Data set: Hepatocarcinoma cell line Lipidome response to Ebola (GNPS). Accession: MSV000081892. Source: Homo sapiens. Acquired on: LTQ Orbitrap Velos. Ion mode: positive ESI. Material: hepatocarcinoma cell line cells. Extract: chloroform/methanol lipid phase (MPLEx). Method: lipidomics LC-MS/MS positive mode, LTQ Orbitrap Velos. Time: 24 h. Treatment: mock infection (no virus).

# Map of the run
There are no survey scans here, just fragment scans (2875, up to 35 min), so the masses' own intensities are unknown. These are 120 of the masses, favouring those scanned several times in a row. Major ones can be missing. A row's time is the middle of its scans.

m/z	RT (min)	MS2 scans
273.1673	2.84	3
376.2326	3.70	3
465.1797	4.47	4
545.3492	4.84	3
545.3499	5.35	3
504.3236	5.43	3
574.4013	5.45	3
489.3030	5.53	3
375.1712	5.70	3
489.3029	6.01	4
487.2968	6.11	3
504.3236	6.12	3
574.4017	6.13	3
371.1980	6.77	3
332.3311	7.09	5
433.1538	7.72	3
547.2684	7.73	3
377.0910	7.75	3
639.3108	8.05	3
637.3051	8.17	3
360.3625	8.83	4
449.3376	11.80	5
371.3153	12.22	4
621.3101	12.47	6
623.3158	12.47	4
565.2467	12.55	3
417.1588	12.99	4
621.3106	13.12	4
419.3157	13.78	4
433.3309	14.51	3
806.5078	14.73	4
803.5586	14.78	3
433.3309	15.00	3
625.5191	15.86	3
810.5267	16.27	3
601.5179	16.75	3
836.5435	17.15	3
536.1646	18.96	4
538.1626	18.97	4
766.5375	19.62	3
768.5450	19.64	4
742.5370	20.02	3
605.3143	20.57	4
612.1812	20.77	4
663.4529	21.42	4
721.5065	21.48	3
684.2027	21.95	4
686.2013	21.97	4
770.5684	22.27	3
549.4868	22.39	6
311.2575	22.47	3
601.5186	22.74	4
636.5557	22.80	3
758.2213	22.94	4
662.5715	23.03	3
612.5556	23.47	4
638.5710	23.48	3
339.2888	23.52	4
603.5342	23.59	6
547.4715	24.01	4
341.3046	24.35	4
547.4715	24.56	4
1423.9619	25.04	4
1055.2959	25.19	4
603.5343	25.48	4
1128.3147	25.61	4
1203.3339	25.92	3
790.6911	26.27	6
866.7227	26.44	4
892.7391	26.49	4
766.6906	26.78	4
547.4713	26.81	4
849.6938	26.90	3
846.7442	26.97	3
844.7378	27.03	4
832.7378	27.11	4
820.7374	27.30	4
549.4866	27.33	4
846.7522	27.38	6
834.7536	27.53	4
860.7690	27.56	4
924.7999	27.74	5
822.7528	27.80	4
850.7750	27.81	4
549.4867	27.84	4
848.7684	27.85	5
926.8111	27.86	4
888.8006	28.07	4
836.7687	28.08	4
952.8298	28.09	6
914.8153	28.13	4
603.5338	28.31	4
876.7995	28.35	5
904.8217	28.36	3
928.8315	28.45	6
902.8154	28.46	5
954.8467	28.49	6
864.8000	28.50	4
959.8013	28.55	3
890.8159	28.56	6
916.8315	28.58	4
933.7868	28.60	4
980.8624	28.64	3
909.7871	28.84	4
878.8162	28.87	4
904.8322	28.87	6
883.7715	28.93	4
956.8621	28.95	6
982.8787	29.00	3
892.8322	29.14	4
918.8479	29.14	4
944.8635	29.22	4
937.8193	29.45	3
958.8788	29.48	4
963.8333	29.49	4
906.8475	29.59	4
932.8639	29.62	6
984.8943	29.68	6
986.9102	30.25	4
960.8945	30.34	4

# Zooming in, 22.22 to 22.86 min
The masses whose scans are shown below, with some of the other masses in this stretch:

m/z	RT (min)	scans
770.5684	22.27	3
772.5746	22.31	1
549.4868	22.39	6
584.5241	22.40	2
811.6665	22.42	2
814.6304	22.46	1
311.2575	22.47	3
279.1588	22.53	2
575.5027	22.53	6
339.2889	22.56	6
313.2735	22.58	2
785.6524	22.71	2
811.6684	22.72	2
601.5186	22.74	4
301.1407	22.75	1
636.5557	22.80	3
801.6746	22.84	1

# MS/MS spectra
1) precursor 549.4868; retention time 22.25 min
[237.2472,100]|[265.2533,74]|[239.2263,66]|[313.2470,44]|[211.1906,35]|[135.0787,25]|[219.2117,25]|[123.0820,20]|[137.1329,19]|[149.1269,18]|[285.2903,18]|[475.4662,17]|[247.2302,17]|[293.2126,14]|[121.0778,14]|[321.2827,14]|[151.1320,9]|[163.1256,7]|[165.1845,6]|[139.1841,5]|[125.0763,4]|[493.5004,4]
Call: Ion formula probably C35H65O4+.

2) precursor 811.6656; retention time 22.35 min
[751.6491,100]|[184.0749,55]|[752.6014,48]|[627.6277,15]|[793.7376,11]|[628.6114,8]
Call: SM 42:3;O2, C47H91N2O6P, [M+H]+; sphingomyelin by its class-specific fragments.
Assigned peaks:
751.6491 = C45H88N2O4P+

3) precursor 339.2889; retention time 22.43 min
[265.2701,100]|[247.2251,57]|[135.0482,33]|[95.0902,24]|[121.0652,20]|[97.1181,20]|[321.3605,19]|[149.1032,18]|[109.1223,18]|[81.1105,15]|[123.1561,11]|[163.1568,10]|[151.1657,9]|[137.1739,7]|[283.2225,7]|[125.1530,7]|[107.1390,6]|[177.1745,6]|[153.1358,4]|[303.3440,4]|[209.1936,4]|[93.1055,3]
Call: The ion is C21H39O3+. A better scan would help confirm this. Much of the strong signal is not assigned to this ion.

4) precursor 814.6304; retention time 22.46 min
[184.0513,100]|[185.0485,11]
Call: Ion C46H89NO8P+, likely [M]+ of C46H89NO8P; structure open.
Assigned peaks:
184.0513 = C12H8O2+•

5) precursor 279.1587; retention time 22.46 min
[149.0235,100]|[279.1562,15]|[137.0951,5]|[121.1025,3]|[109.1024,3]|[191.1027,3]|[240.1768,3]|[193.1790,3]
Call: Ion C16H23O4+, likely [M+H]+ of C16H22O4; structure open. A better scan would help confirm this.
Assigned peaks:
149.0235 = C8H5O3+
279.1562 = C16H23O4+ precursor
Possible structures for C16H22O4 [M+H]+ (probability):
0.27 Dibutyl phthalate, CCCCOC(=O)c1ccccc1C(=O)OCCCC
0.06 Diisobutyl phthalate, CC(C)COC(=O)c1ccccc1C(=O)OCC(C)C
0.06 Octyl hydrogen phthalate, CCCCCCCCOC(=O)c1ccccc1C(=O)O
0.61 none of these

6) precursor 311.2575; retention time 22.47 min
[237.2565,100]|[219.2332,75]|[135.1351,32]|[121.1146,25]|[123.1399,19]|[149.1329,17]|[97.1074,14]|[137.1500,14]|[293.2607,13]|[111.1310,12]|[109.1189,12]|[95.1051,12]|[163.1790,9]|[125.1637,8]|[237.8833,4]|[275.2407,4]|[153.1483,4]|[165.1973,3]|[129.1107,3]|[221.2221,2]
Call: The ion is C19H35O3+. A better scan would help confirm this.

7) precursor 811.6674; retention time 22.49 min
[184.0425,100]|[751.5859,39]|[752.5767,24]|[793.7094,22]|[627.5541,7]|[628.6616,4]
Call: Ion formula probably C47H92N2O6P+. A better scan would help confirm this.

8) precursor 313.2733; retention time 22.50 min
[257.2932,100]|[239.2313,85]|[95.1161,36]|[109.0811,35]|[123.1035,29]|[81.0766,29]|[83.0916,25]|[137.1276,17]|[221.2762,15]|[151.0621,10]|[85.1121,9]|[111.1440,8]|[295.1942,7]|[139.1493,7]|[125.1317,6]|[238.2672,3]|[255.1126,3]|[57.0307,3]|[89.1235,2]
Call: Ion formula probably C19H37O3+. A better scan would help confirm this. Much of the strong signal is not assigned to this ion.

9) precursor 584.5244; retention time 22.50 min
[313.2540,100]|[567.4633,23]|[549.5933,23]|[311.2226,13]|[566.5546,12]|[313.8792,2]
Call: Ion C35H70NO5+, likely [M+NH4]+ of C35H66O5; structure open. A better scan would help confirm this.
Assigned peaks:
311.2226 = C18H31O4+
313.2540 = C22H33O+

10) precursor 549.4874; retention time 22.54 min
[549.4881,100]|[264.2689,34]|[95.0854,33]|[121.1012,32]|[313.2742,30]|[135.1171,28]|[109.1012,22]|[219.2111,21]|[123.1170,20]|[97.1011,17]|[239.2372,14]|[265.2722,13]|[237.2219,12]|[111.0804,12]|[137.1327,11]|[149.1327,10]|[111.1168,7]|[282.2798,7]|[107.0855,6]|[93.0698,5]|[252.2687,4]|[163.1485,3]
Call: The ion is C35H65O4+. Likely class: Glycerolipids.
Assigned peaks:
93.0698 = C7H9+
95.0854 = C7H11+
97.1011 = C7H13+
107.0855 = C8H11+
109.1012 = C8H13+
111.0804 = C7H11O+
111.1168 = C8H15+
121.1012 = C9H13+
123.1170 = C9H15+
135.1171 = C10H15+
137.1327 = C10H17+
149.1327 = C11H17+
163.1485 = C12H19+
219.2111 = C16H27+
237.2219 = C16H29O+
239.2372 = C16H31O+
313.2742 = C19H37O3+
549.4881 = C35H65O4+ precursor

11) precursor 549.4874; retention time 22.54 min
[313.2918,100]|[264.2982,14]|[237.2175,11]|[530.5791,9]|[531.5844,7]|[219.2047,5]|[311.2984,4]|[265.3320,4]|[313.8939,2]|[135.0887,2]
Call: The ion is C35H65O4+. A better scan would help confirm this. Much of the strong signal is not assigned to this ion.

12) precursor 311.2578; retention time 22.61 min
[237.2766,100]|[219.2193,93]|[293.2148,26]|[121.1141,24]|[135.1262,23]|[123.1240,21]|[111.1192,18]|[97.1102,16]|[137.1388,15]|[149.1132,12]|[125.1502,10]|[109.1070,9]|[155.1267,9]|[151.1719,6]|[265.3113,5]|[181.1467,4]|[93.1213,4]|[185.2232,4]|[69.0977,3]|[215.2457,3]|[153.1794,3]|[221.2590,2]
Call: The ion is C19H35O3+. A better scan would help confirm this. Much of the strong signal is not assigned to this ion.

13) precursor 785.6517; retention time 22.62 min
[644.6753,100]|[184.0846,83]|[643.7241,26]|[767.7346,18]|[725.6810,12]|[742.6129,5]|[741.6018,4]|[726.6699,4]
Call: The ion is C45H90N2O6P+. A better scan would help confirm this.

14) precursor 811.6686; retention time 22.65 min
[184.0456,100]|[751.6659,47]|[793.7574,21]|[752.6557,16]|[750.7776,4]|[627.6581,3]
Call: Ion formula probably C47H92N2O6P+. A better scan would help confirm this. Much of the strong signal is not assigned to this ion.

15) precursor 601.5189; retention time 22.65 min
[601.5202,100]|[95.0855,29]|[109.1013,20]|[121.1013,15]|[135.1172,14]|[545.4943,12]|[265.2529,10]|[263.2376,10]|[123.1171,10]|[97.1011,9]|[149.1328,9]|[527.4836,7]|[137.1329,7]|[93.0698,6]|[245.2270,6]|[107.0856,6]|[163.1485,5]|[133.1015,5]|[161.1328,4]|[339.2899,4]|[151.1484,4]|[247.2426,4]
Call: Ion C39H69O4+, likely [M+H-H2O]+ of C39H70O5; structure open.
Assigned peaks:
93.0698 = C7H9+
95.0855 = C7H11+
97.1011 = C7H13+
107.0856 = C8H11+
109.1013 = C8H13+
121.1013 = C9H13+
123.1171 = C9H15+
133.1015 = C10H13+
135.1172 = C10H15+
137.1329 = C10H17+
149.1328 = C11H17+
151.1484 = C11H19+
161.1328 = C12H17+
163.1485 = C12H19+
245.2270 = C18H29+
247.2426 = C18H31+
263.2376 = C18H31O+
265.2529 = C18H33O+
339.2899 = C21H39O3+
527.4836 = C36H63O2+
545.4943 = C36H65O3+
601.5202 = C39H69O4+ precursor

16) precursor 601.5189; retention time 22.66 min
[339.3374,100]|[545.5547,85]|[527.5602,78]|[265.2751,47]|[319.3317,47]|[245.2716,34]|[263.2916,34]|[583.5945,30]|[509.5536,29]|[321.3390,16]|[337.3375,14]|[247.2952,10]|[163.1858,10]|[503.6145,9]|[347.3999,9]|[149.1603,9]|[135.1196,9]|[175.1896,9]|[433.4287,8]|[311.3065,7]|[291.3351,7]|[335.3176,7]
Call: Ion formula probably C39H69O4+. A better scan would help confirm this. Much of the strong signal is not assigned to this ion.

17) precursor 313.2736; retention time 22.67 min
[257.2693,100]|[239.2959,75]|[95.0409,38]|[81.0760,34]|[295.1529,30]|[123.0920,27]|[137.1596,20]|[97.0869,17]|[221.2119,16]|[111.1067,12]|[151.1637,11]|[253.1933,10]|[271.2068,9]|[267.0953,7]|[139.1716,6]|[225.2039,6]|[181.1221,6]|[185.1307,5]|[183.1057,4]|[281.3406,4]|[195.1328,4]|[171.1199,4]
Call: Ion formula probably C19H37O3+. A better scan would help confirm this. Much of the strong signal is not assigned to this ion.

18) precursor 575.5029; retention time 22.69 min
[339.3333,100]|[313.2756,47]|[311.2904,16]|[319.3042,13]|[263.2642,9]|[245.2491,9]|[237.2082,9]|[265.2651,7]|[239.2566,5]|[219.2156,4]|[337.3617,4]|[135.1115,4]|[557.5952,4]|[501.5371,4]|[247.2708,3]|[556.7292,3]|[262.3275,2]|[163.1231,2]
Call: Ion formula probably C37H67O4+. Much of the strong signal is not assigned to this ion.

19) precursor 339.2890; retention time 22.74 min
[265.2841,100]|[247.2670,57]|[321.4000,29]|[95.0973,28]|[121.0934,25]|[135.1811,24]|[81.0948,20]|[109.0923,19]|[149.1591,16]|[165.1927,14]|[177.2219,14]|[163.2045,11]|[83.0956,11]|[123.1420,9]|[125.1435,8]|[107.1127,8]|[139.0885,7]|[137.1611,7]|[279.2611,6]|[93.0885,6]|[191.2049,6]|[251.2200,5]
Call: Ion formula probably C21H39O3+. A better scan would help confirm this. Much of the strong signal is not assigned to this ion.

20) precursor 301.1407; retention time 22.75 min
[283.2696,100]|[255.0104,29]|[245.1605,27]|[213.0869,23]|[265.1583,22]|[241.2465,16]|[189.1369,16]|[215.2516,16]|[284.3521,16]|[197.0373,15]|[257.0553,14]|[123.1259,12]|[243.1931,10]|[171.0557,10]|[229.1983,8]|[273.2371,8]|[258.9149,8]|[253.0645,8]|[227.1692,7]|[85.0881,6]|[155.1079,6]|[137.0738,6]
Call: The ion is C16H22NaO4+. Another ion of the same compound would help confirm this. Much of the strong signal is not assigned to this ion.

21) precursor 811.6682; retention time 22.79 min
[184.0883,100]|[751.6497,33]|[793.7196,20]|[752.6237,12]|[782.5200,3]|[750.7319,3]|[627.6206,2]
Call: A weak lead: SM 42:3;O2, C47H91N2O6P, [M+H]+.
Assigned peaks:
751.6497 = C45H88N2O4P+

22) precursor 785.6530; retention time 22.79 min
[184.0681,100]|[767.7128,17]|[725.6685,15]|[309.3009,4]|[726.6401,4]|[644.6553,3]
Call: Ion formula probably C45H90N2O6P+.

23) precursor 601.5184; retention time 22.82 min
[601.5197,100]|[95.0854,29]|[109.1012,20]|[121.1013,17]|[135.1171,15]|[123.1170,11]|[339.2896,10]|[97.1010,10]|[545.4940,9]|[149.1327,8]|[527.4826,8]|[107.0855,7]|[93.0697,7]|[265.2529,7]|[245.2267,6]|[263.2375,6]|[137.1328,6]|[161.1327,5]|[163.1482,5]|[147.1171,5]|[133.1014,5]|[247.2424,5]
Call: Ion C39H69O4+, likely [M+H-H2O]+ of C39H70O5; structure open.
Assigned peaks:
93.0697 = C7H9+
95.0854 = C7H11+
97.1010 = C7H13+
107.0855 = C8H11+
109.1012 = C8H13+
121.1013 = C9H13+
123.1170 = C9H15+
133.1014 = C10H13+
135.1171 = C10H15+
137.1328 = C10H17+
147.1171 = C11H15+
149.1327 = C11H17+
161.1327 = C12H17+
163.1482 = C12H19+
245.2267 = C18H29+
247.2424 = C18H31+
263.2375 = C18H31O+
265.2529 = C18H33O+
339.2896 = C21H39O3+
527.4826 = C36H63O2+
545.4940 = C36H65O3+
601.5197 = C39H69O4+ precursor

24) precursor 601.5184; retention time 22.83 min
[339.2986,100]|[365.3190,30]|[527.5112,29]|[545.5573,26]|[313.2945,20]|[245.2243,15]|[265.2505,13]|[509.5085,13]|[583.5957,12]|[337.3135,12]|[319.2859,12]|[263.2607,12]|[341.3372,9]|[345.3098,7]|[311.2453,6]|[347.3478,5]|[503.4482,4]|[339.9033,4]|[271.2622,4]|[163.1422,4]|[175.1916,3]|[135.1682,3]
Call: Ion formula probably C39H69O4+. Much of the strong signal is not assigned to this ion.

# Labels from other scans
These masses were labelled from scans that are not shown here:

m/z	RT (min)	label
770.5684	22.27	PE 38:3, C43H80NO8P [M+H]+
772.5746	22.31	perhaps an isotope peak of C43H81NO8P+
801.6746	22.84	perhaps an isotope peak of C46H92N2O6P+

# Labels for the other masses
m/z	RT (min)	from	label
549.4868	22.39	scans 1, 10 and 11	tentatively C35H65O4+
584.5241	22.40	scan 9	probably C35H66O5 [M+NH4]+
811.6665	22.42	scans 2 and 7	SM 42:3;O2, C47H91N2O6P [M+H]+
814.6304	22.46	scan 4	probably C46H89NO8P [M]+
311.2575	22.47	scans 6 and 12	probably C19H35O3+
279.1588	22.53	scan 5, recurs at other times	probably C16H22O4 [M+H]+ (perhaps background, or a peak's tail)
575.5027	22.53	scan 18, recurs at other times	tentatively C37H67O4+ (the spectrum may be mixed) (perhaps background, or a peak's tail)
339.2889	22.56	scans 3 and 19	probably C21H39O3+ (the spectrum may be mixed)
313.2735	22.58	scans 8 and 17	tentatively C19H37O3+ (the spectrum may be mixed)
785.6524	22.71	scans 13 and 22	probably C45H90N2O6P+
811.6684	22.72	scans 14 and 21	tentatively SM 42:3;O2, C47H91N2O6P [M+H]+
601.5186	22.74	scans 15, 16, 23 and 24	probably C39H70O5 [M+H-H2O]+
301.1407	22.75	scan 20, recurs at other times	probably C16H22NaO4+ (the spectrum may be mixed) (perhaps background, or a peak's tail)
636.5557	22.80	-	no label